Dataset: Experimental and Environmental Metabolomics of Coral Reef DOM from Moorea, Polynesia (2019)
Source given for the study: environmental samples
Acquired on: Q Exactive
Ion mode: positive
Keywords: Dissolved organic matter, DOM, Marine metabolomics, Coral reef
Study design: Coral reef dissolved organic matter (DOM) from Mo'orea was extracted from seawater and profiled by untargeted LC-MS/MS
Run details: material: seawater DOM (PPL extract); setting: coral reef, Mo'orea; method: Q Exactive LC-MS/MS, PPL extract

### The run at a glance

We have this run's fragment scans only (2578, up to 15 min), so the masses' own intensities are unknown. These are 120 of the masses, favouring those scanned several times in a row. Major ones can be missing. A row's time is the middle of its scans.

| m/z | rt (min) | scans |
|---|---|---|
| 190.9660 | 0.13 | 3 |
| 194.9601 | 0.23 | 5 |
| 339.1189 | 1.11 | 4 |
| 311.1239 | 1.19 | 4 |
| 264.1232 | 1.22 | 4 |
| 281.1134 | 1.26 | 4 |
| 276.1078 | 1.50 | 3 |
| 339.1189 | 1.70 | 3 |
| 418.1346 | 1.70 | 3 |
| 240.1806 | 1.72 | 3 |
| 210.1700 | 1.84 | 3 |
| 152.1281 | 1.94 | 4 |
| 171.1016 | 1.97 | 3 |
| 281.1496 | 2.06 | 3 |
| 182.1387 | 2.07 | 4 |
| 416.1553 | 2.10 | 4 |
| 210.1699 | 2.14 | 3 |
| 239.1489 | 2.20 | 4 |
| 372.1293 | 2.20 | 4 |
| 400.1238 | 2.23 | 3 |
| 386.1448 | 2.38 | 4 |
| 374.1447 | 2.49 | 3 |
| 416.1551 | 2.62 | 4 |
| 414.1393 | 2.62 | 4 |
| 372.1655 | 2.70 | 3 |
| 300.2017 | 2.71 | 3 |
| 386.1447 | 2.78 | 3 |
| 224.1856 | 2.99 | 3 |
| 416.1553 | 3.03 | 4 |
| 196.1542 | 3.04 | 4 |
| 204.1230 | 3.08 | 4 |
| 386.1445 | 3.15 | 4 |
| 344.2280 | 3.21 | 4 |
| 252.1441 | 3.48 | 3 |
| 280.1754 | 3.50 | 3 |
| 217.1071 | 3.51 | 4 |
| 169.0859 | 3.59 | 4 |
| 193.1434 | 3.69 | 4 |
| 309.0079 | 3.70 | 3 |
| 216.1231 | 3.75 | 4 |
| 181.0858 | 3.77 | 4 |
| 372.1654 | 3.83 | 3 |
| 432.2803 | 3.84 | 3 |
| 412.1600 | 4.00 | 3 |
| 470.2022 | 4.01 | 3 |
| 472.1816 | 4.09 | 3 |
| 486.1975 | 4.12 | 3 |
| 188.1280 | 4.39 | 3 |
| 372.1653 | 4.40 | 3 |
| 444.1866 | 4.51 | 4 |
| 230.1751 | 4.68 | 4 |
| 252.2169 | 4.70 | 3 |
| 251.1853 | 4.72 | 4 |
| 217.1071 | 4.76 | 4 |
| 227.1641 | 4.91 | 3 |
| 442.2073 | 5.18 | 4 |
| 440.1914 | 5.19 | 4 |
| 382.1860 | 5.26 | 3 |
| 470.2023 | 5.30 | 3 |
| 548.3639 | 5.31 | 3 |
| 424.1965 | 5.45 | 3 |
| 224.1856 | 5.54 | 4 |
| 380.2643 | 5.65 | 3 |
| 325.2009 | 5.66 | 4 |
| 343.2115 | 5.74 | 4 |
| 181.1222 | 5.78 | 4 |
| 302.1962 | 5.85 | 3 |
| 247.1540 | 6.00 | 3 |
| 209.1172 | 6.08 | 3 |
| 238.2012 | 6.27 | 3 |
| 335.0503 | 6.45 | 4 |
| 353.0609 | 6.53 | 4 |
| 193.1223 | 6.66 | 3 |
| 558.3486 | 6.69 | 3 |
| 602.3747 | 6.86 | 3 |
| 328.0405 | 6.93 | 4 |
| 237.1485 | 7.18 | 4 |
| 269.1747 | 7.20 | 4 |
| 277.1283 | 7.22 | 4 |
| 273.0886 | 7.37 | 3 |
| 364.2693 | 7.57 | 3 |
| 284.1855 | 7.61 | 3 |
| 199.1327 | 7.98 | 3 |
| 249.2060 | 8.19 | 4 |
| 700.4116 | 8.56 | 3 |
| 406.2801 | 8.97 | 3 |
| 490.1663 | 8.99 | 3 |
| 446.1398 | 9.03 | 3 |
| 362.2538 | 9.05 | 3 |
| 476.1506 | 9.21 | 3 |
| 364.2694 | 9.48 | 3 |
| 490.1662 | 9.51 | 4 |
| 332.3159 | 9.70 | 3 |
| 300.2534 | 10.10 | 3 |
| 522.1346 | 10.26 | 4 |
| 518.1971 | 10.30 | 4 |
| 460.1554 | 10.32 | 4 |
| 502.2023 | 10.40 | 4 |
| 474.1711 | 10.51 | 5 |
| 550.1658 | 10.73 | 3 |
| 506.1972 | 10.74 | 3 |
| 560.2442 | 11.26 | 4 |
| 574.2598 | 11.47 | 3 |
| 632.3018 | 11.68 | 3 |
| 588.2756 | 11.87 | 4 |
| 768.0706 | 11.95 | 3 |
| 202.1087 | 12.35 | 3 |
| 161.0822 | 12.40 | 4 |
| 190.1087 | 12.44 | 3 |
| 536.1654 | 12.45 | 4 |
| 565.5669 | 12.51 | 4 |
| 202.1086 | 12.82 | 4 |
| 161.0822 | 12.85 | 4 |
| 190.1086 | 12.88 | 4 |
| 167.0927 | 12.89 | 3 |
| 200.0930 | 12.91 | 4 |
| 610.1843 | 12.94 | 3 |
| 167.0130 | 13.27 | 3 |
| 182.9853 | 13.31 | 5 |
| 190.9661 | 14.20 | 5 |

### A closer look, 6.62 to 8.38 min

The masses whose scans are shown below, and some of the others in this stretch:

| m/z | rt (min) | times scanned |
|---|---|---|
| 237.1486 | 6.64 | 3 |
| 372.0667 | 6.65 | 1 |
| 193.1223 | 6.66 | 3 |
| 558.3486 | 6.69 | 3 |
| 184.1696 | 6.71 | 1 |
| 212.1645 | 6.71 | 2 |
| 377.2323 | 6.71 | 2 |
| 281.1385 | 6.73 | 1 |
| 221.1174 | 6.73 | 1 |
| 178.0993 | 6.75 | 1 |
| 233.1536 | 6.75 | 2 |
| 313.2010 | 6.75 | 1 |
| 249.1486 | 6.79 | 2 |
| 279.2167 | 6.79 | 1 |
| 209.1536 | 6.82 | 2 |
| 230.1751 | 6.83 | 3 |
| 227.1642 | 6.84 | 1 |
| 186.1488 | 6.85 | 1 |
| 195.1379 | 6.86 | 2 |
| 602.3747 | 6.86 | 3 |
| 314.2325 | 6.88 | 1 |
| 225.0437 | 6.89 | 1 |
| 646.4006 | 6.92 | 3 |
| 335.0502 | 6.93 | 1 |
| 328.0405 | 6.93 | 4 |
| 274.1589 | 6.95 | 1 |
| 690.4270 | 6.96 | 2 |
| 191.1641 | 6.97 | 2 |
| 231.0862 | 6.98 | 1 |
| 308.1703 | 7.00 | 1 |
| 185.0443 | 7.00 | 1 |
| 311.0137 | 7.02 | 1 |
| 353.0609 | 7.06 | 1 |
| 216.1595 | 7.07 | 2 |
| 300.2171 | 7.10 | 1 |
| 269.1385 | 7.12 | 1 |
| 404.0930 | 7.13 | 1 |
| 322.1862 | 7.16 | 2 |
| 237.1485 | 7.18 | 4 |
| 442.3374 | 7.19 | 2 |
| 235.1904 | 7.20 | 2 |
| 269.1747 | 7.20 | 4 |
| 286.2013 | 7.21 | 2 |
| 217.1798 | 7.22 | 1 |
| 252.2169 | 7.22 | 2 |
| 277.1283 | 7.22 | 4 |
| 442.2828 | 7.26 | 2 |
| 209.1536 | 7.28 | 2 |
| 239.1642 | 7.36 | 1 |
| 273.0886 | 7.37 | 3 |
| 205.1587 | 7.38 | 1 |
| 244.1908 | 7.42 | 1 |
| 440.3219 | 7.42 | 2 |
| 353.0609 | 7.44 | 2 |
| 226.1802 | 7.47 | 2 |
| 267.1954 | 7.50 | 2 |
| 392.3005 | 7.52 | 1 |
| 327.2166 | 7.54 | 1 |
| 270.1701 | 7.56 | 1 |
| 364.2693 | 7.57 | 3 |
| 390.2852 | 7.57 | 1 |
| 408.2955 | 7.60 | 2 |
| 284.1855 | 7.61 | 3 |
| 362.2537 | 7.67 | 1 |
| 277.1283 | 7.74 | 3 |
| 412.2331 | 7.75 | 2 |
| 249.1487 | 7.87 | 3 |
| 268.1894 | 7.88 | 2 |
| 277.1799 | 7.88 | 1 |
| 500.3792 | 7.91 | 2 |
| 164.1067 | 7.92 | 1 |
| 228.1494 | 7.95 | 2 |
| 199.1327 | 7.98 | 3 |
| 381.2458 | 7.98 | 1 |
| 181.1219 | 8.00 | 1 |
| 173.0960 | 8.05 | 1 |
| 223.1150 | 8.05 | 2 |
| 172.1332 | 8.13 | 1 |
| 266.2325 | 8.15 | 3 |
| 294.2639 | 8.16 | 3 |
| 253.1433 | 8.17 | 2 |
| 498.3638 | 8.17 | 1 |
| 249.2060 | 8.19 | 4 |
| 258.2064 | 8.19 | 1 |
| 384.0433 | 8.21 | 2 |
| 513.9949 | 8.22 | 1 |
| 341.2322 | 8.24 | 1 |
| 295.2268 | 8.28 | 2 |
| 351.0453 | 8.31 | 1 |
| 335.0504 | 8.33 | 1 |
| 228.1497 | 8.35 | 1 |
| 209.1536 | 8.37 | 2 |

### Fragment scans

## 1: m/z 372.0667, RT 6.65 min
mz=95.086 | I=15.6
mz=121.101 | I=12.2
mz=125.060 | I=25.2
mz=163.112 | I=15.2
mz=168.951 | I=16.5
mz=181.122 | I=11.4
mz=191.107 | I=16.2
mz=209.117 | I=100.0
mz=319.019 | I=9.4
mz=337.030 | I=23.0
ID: Precursor loses H2O + NH3 to 337.030. By mass alone: 163.112 C11H15O+, 125.060 C7H9O2+, 121.101 C9H13+, 95.086 C7H11+. Tentative formulas, best first: C16H19ClNO5S+, score 0.17; C15H19NO6PS+, score 0.16.

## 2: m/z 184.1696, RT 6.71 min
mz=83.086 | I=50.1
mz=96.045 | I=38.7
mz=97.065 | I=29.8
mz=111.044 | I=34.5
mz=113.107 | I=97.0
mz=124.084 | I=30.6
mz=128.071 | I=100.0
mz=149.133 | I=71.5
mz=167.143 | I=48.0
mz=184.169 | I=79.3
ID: Composition C11H22NO+; not identified further.

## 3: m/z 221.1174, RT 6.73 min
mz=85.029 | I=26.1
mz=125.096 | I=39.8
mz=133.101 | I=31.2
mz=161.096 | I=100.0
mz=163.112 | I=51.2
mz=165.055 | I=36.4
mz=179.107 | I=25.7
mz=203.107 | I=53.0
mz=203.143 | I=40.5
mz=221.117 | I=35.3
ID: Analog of Eremofortin B (CC(C)=C1CC2(C)C(=CC1=O)C1OC1C(O)C2C); mass difference -28.0313, -C2H4. (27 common, 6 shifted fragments) Likely C13H16O3, observed as [M+H]+. The scaffold is a hypothesis.
Fragment ions:
- 221.117: precursor
- 203.107: C13H15O2+
- 179.107: C11H15O2+
- 165.055: C9H9O3+
- 163.112: C11H15O+
- 161.096: C11H13O+
- 133.101: C10H13+

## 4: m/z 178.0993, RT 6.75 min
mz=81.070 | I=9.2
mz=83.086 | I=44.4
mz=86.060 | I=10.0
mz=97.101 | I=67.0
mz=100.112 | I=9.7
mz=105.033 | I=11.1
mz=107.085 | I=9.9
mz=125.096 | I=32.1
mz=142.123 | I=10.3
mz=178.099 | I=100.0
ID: [M+H]+ of C8H16ClNO; best candidate, uncertain: 8-chlorooctanamide, NC(=O)CCCCCCCCl. Estimated probability 0.64.
Structure candidates for C8H16ClNO [M+H]+, most likely first:
- 8-chlorooctanamide, NC(=O)CCCCCCCCl 0.64
- not listed 0.36
Fragment ions:
- 178.099: precursor
- 142.123: C8H16NO+
- 100.112: C6H14N+
- 97.101: C7H13+
- 86.060: C4H8NO+
- 83.086: C6H11+
- 81.070: C6H9+

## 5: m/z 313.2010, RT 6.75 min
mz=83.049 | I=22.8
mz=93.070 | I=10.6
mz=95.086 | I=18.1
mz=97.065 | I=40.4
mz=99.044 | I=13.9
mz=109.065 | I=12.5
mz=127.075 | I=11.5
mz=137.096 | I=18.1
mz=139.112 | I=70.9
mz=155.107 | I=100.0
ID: Composition C17H29O5+; not identified further. Estimated probability 0.99.
Fragment ions:
- 155.107: C9H15O2+
- 139.112: C9H15O+
- 137.096: C9H13O+
- 127.075: C7H11O2+
- 109.065: C7H9O+
- 99.044: C5H7O2+
- 97.065: C6H9O+
- 95.086: C7H11+
- 93.070: C7H9+
- 83.049: C5H7O+

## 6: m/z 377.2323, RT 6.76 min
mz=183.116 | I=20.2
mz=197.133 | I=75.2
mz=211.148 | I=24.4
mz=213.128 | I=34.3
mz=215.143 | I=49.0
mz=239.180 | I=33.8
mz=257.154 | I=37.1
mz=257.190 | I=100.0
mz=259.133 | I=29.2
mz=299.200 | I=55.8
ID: Ion C22H33O5+, likely [M+H]+ of C22H32O5; structure open. Estimated probability 0.87.
Fragment ions:
- 299.200: C20H27O2+
- 259.133: C16H19O3+
- 257.190: C18H25O+
- 257.154: C17H21O2+
- 239.180: C18H23+
- 215.143: C15H19O+
- 213.128: C15H17O+
- 211.148: C16H19+
- 197.133: C15H17+
- 183.116: C14H15+

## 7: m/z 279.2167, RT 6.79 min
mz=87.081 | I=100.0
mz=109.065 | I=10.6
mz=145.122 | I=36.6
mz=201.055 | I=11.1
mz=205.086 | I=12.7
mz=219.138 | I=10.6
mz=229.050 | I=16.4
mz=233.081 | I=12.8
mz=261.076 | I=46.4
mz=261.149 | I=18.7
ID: Ion C14H31O5+, likely [M+H]+ of C14H30O5; structure open. Estimated probability 0.88. Likely class: Organooxygen compounds. A better scan would help confirm this.
Structure candidates for C14H30O5 [M+H]+, most likely first:
- CCOCC(C)OCC(C)OCC(C)OCC(C)O 0.19
- 2-[2-[2-(2-ethoxypropoxy)propoxy]propoxy]propan-1-ol, CCOC(C)COC(C)COC(C)COC(C)CO 0.03
- not listed 0.78
Fragment ions:
- 145.122: C8H17O2+
- 109.065: C7H9O+
- 87.081: C5H11O+

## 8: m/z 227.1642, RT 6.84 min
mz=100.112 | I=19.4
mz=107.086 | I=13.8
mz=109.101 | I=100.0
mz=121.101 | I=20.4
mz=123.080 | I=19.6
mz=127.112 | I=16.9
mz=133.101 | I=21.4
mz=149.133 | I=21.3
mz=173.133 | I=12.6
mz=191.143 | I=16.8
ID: Ion C13H23O3+, likely [M+H]+ of C13H22O3; structure open. Estimated probability 0.89.
Fragment ions:
- 191.143: C13H19O+
- 173.133: C13H17+
- 149.133: C11H17+
- 133.101: C10H13+
- 127.112: C8H15O+
- 123.080: C8H11O+
- 121.101: C9H13+
- 109.101: C8H13+
- 107.086: C8H11+

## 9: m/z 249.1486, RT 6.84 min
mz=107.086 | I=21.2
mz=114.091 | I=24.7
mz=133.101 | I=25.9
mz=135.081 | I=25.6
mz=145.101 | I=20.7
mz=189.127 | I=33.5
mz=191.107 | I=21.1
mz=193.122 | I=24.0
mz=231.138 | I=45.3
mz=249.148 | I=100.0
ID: Ion C15H21O3+, likely [M+H]+ of C15H20O3; structure open. Estimated probability 0.81. Likely class: Prenol lipids.
Fragment ions:
- 249.148: precursor
- 231.138: C15H19O2+
- 193.122: C12H17O2+
- 191.107: C12H15O2+
- 189.127: C13H17O+
- 145.101: C11H13+
- 135.081: C9H11O+
- 133.101: C10H13+
- 107.086: C8H11+

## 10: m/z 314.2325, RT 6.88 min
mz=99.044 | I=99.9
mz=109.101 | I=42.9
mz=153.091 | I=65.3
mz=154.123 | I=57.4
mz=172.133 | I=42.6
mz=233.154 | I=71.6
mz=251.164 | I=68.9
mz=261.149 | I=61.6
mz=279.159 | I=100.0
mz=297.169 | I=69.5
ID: Ion formula probably C17H32NO4+. Estimated probability 0.64.
Fragment ions:
- 251.164: C15H23O3+
- 233.154: C15H21O2+
- 172.133: C9H18NO2+
- 154.123: C9H16NO+
- 153.091: C9H13O2+
- 109.101: C8H13+
- 99.044: C5H7O2+

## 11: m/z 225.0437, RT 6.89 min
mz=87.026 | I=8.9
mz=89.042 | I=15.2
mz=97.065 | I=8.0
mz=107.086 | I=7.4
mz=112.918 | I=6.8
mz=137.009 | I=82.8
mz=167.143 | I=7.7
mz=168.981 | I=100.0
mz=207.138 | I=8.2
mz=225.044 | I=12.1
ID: Precursor loses C4H8 to 168.981. By mass alone: 97.065 C6H9O+. Tentative formulas, best first: C8H9N4O2S+, score 0.10.

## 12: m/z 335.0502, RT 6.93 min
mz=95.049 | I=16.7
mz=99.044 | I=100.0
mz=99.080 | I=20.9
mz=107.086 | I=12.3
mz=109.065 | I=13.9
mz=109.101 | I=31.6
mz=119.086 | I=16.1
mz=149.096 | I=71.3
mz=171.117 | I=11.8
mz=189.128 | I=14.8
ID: By mass alone: 119.086 C9H11+, 109.101 C8H13+, 109.065 C7H9O+, 107.086 C8H11+, 99.080 C6H11O+, 99.044 C5H7O2+, 95.049 C6H7O+.

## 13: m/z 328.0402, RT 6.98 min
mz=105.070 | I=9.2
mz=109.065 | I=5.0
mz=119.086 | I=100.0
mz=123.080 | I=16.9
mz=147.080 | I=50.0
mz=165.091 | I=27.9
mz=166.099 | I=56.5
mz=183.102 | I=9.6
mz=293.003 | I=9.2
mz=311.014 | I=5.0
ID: By mass alone: 123.080 C8H11O+, 119.086 C9H11+, 105.070 C8H9+. Tentative formulas, best first: C14H15ClNO4S+, score 0.27.

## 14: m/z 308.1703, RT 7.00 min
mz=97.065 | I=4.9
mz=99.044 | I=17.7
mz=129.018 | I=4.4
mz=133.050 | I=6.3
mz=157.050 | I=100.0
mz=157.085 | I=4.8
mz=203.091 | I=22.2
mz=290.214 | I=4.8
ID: Ion C13H26NO7+, likely [M+NH4]+ of C13H22O7; structure open. Estimated probability 0.85.
Fragment ions:
- 203.091: C9H15O5+
- 157.085: C8H13O3+
- 157.050: C7H9O4+
- 133.050: C5H9O4+
- 129.018: C5H5O4+
- 99.044: C5H7O2+
- 97.065: C6H9O+

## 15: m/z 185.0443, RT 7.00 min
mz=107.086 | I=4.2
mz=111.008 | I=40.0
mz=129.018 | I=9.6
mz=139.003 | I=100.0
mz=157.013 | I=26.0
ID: Composition C8H9O5+; not identified further. Estimated probability 1.00.
Structure candidates, most likely first:
- 3-ethoxycarbonylpent-2-enedioic acid, CCOC(=O)C(=CC(=O)O)CC(=O)O as [M+H-H2O]+ 0.25
- ethyl 2-(2,5-dioxofuran-3-yl)acetate, CCOC(=O)CC1=CC(=O)OC1=O as [M+H]+ 0.18
- Ethyl aconitate, CCOC(=O)C=C(CC(=O)O)C(=O)O as [M+H-H2O]+ 0.13
- ethyl (2E)-2-(4-hydroxy-5-oxofuran-2-ylidene)acetate, CCOC(=O)C=C1C=C(O)C(=O)O1 as [M+H]+ 0.04
- not listed 0.40
Fragment ions:
- 157.013: C6H5O5+
- 129.018: C5H5O4+
- 111.008: C5H3O3+

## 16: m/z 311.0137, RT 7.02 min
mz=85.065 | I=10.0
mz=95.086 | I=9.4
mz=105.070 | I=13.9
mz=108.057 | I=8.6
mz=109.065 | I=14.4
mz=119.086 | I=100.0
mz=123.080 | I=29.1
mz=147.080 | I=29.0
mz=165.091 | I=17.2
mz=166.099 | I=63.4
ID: By mass alone: 109.065 C7H9O+, 105.070 C8H9+, 95.086 C7H11+, 85.065 C5H9O+.

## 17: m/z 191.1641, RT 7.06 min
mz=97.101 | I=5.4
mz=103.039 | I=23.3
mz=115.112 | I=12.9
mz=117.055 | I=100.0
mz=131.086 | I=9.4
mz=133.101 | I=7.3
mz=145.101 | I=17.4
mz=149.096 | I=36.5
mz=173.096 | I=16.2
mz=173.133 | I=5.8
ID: Composition C10H23O3+; not identified further. A better scan would help confirm this. Much of the strong signal is not assigned to this ion.

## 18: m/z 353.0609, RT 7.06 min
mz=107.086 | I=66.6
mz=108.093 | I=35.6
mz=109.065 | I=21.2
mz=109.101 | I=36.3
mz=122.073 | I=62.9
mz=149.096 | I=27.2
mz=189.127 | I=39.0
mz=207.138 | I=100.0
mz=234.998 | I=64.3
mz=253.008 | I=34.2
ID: By mass alone: 149.096 C10H13O+, 109.101 C8H13+, 109.065 C7H9O+, 107.086 C8H11+.

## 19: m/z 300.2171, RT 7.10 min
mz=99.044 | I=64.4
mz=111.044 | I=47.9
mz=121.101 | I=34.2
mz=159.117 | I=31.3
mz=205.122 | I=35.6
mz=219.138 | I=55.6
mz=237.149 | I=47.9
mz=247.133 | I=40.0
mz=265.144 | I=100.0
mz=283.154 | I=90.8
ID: Ion formula probably C16H30NO4+. A better scan would help confirm this. Estimated probability 0.70.
Fragment ions:
- 237.149: C14H21O3+
- 219.138: C14H19O2+
- 205.122: C13H17O2+
- 159.117: C12H15+
- 121.101: C9H13+
- 111.044: C6H7O2+
- 99.044: C5H7O2+

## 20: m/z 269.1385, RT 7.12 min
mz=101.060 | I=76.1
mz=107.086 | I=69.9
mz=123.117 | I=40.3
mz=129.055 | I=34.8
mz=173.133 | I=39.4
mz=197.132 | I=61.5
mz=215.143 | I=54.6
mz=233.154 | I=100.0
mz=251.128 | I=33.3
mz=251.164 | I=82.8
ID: Composition C14H21O5+; not identified further. Estimated probability 0.91.
Fragment ions:
- 251.128: C14H19O4+
- 173.133: C13H17+
- 129.055: C6H9O3+
- 123.117: C9H15+
- 107.086: C8H11+
- 101.060: C5H9O2+

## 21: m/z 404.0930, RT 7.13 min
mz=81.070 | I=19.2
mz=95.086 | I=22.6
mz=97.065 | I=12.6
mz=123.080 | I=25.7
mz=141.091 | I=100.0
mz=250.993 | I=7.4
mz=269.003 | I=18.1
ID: By mass alone: 141.091 C8H13O2+, 123.080 C8H11O+, 97.065 C6H9O+, 95.086 C7H11+, 81.070 C6H9+. Tentative formulas, best first: C23H15FNO5+, score 0.24; C14H18N3O11+, score 0.16; C16H23NO7PS+, score 0.13.

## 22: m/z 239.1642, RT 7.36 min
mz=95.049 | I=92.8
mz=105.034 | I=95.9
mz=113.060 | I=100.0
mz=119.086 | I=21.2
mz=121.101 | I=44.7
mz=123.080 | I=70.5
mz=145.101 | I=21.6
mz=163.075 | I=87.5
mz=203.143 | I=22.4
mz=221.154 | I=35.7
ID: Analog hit: 7-methylidene-10-oxo-4-propan-2-ylundec-5-enoic acid | C=C(C=CC(CCC(=O)O)C(C)C)CCC(C)=O | [M+H]+ | delta -14.0157 | -CH2. 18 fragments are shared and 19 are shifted. That gives C14H22O3 ([M+H]+). The link is tentative.
Fragment ions:
- 221.154: C14H21O2+
- 203.143: C14H19O+
- 145.101: C11H13+
- 123.080: C8H11O+
- 121.101: C9H13+
- 119.086: C9H11+
- 113.060: C6H9O2+
- 95.049: C6H7O+

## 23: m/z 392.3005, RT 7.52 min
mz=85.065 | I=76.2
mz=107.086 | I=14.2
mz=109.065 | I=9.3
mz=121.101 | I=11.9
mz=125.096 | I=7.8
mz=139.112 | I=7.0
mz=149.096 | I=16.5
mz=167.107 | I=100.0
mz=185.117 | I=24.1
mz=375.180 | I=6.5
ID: Ion C20H42NO6+, likely [M+NH4]+ of C20H38O6; structure open. Estimated probability 0.89.
Fragment ions:
- 185.117: C10H17O3+
- 167.107: C10H15O2+
- 149.096: C10H13O+
- 139.112: C9H15O+
- 125.096: C8H13O+
- 121.101: C9H13+
- 109.065: C7H9O+
- 107.086: C8H11+
- 85.065: C5H9O+

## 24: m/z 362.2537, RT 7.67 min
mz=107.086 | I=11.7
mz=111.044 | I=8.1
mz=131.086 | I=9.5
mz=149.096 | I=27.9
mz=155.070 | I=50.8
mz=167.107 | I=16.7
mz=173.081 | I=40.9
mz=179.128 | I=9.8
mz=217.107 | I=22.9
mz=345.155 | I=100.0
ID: Composition C18H36NO6+; not identified further. Another ion of the same compound would help confirm this. Estimated probability 0.94.
Fragment ions:
- 217.107: C10H17O5+
- 179.128: C8H19O4+
- 173.081: C8H13O4+
- 167.107: C10H15O2+
- 155.070: C8H11O3+
- 149.096: C10H13O+
- 131.086: C10H11+
- 111.044: C6H7O2+
- 107.086: C8H11+

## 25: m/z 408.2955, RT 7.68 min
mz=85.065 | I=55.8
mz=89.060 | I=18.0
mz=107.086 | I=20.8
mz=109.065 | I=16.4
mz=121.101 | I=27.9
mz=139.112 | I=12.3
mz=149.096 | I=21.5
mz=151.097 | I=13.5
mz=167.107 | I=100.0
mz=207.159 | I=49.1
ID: Ion C20H42NO7+, likely [M+NH4]+ of C20H38O7; structure open. Estimated probability 0.99.
Fragment ions:
- 207.159: C10H23O4+
- 167.107: C10H15O2+
- 151.097: C6H15O4+
- 149.096: C10H13O+
- 139.112: C9H15O+
- 121.101: C9H13+
- 109.065: C7H9O+
- 107.086: C8H11+
- 89.060: C4H9O2+
- 85.065: C5H9O+

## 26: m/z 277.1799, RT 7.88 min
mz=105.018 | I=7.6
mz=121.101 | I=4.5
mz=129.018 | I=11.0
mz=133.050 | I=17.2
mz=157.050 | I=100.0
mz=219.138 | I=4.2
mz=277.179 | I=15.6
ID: Composition C17H25O3+; not identified further. A better scan would help confirm this. Much of the strong signal is not assigned to this ion.

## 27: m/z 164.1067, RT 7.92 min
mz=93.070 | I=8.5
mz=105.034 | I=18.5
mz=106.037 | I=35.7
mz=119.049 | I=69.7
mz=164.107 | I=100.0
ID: Composition C10H14NO+; not identified further. Estimated probability 1.00. Likely class: Benzene and substituted derivatives.
Fragment ions:
- 164.107: precursor
- 119.049: C8H7O+
- 105.034: C7H5O+
- 93.070: C7H9+

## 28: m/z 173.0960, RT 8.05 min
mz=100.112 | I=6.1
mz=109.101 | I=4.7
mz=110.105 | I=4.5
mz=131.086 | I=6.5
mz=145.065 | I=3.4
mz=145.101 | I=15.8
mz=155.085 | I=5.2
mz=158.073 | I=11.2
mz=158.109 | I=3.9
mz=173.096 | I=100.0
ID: Composition C12H13O+; not identified further. Estimated probability 0.99.
Fragment ions:
- 173.096: precursor
- 158.073: C11H10O+•
- 155.085: C12H11+
- 145.101: C11H13+
- 145.065: C10H9O+
- 131.086: C10H11+

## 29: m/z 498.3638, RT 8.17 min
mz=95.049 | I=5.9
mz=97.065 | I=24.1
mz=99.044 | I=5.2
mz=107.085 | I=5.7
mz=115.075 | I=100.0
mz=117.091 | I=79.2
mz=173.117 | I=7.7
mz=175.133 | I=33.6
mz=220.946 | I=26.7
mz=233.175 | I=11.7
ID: Ion C24H52NO9+, likely [M+NH4]+ of C24H48O9; structure open. Estimated probability 0.92.
Fragment ions:
- 233.175: C12H25O4+
- 175.133: C9H19O3+
- 173.117: C9H17O3+
- 117.091: C6H13O2+
- 115.075: C6H11O2+
- 107.085: C8H11+
- 99.044: C5H7O2+
- 97.065: C6H9O+
- 95.049: C6H7O+

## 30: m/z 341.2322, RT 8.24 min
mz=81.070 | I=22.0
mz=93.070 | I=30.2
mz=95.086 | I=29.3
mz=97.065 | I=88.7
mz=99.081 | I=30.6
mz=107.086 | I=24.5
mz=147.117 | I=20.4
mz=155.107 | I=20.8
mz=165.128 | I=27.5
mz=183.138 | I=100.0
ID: Ion formula probably C19H33O5+. Estimated probability 0.81.
Fragment ions:
- 183.138: C11H19O2+
- 165.128: C11H17O+
- 155.107: C9H15O2+
- 147.117: C11H15+
- 107.086: C8H11+
- 99.081: C6H11O+
- 97.065: C6H9O+
- 95.086: C7H11+
- 93.070: C7H9+
- 81.070: C6H9+

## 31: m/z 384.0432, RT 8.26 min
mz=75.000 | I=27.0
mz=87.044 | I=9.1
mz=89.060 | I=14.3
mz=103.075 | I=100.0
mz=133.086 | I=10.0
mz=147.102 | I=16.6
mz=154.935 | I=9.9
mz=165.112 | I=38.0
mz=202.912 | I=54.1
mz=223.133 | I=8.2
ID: By mass alone: 165.112 C7H17O4+, 147.102 C7H15O3+, 133.086 C6H13O3+, 103.075 C5H11O2+, 89.060 C4H9O2+, 87.044 C4H7O2+. Tentative formulas, best first: C14H20Cl2NO5S+, score 0.13.

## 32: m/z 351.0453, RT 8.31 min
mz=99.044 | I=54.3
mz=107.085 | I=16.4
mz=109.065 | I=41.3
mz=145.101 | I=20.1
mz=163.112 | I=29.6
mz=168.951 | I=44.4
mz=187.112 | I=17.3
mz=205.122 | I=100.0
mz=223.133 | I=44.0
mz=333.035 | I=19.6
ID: Precursor loses H2O to 333.035. By mass alone: 145.101 C11H13+, 109.065 C7H9O+, 107.085 C8H11+, 99.044 C5H7O2+.

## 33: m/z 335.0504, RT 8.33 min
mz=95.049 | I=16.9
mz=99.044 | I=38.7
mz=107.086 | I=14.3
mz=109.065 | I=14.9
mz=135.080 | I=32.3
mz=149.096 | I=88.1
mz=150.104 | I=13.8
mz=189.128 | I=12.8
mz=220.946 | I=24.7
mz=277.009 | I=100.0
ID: Ion formula probably C26H7O+. Possibly formed in the source. Much of the strong signal is not assigned to this ion.

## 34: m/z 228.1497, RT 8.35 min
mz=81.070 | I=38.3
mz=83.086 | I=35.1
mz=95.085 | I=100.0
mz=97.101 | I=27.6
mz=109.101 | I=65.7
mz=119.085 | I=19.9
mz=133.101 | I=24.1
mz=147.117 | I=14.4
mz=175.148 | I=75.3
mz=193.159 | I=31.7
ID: Ion formula probably C14H18N3+. Estimated probability 0.76.
Fragment ions:
- 147.117: C11H15+
- 133.101: C10H13+
- 119.085: C9H11+
- 109.101: C8H13+
- 97.101: C7H13+
- 95.085: C7H11+
- 83.086: C6H11+
- 81.070: C6H9+

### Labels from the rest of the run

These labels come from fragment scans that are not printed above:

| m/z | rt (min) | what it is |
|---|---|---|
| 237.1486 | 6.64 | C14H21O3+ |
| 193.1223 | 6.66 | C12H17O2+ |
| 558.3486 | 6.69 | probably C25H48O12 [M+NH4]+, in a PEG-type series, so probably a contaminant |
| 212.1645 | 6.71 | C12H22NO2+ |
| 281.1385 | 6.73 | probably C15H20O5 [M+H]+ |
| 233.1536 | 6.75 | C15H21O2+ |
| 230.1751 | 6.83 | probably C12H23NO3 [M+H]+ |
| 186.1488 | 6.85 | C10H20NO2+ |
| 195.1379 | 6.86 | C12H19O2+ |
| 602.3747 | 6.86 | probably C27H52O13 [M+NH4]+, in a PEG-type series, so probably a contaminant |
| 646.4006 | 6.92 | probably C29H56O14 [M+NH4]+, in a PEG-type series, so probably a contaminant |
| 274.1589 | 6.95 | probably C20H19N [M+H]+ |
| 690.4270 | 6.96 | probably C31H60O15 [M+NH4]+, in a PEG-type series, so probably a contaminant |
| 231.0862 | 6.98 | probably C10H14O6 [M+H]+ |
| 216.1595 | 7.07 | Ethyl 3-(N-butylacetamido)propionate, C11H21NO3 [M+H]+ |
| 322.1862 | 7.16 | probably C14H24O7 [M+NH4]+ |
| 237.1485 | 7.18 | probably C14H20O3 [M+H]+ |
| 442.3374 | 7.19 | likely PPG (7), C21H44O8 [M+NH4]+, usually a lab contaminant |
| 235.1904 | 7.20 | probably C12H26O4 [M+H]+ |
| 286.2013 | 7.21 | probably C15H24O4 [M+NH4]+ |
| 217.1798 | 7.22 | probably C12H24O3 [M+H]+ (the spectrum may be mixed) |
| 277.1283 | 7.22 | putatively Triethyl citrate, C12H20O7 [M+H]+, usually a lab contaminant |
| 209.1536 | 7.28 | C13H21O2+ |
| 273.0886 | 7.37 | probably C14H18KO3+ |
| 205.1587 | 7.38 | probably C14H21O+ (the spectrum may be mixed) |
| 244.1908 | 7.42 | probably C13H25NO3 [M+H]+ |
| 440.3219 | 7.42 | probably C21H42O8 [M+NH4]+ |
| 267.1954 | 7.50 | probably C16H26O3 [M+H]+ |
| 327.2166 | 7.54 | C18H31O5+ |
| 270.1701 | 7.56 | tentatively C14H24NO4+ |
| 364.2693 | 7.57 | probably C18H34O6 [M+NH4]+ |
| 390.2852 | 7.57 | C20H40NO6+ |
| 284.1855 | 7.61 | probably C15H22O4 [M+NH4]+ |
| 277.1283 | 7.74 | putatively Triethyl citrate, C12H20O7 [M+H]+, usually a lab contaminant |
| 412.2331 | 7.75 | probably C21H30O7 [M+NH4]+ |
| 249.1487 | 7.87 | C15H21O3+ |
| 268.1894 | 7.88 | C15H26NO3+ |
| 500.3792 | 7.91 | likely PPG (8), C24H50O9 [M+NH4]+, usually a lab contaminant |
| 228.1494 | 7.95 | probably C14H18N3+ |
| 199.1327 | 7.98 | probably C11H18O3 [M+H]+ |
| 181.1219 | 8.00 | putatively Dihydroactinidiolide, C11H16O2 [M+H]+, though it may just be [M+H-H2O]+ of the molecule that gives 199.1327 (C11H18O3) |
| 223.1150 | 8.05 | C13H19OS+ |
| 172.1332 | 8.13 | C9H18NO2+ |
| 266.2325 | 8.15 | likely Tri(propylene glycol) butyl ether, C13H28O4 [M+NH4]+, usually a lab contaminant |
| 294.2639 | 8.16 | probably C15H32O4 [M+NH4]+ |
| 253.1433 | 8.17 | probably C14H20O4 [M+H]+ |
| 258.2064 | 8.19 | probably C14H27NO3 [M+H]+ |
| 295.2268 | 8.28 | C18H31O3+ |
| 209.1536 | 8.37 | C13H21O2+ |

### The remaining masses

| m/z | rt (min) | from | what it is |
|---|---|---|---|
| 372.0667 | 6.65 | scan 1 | no label |
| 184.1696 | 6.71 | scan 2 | probably C11H22NO+ |
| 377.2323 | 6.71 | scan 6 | probably C22H32O5 [M+H]+ |
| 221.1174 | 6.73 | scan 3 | probably C13H16O3 [M+H]+ |
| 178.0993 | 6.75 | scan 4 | tentatively 8-chlorooctanamide, C8H16ClNO [M+H]+ |
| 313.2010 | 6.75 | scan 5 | C17H29O5+ |
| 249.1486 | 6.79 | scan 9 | probably C15H20O3 [M+H]+ |
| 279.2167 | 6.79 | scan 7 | probably C14H30O5 [M+H]+ |
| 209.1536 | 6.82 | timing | probably [M+H-H2O]+ of the molecule that gives 227.1642 (C13H22O3) |
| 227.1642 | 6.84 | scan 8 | probably C13H22O3 [M+H]+ |
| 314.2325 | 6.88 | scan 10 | tentatively C17H32NO4+ |
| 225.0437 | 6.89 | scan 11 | no label |
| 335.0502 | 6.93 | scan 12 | no label |
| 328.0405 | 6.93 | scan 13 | no label |
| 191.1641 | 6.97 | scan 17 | probably C10H23O3+ (the spectrum may be mixed) |
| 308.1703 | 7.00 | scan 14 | probably C13H22O7 [M+NH4]+ |
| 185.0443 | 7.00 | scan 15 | C8H9O5+ |
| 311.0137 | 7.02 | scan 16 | no label |
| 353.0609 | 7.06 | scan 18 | no label |
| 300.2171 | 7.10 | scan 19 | tentatively C16H30NO4+ |
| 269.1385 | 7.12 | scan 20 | C14H21O5+ |
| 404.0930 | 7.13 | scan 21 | no label |
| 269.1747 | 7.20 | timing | probably [M+H]+ of the molecule that gives 286.2013 (C15H24O4) |
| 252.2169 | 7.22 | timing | probably [M+NH4]+ of the molecule that gives 235.1904 (C12H26O4) |
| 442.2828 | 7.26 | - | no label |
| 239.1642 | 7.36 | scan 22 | probably C14H22O3 [M+H]+ |
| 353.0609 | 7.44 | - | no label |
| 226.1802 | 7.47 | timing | probably [M+H-H2O]+ of the molecule that gives 244.1908 (C13H25NO3) |
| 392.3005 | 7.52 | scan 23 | probably C20H38O6 [M+NH4]+ |
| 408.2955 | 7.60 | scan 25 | probably C20H38O7 [M+NH4]+ |
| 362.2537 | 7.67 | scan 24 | probably C18H36NO6+ |
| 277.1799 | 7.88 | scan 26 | probably C17H25O3+ (the spectrum may be mixed) |
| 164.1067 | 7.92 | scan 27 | C10H14NO+ |
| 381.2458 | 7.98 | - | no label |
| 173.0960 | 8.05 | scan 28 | C12H13O+ |
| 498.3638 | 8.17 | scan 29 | probably C24H48O9 [M+NH4]+ |
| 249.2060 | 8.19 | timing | probably [M+H]+ of the molecule that gives 266.2325 (likely Tri(propylene glycol) butyl ether), usually a lab contaminant |
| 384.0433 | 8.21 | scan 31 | no label |
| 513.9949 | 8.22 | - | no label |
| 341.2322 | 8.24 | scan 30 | tentatively C19H33O5+ |
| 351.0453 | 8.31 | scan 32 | no label |
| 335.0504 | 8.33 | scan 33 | tentatively C26H7O+ (the spectrum may be mixed) |
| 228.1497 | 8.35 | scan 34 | tentatively C14H18N3+ |

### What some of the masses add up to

- At 6.84 min, 2 masses probably come from one molecule, C13H22O3: 227.1642 [M+H]+ and 209.1536 [M+H-H2O]+.
- At 7.20 min, 2 masses probably come from one molecule, C12H26O4: 235.1904 [M+H]+ and 252.2169 [M+NH4]+.
- At 7.21 min, 2 masses probably come from one molecule, C15H24O4: 286.2013 [M+NH4]+ and 269.1747 [M+H]+.
- At 7.42 min, 2 masses probably come from one molecule, C13H25NO3: 244.1908 [M+H]+ and 226.1802 [M+H-H2O]+.
- At 8.15 min, 2 masses probably come from one molecule, likely Tri(propylene glycol) butyl ether (C13H28O4), usually a lab contaminant: 266.2325 [M+NH4]+ and 249.2060 [M+H]+.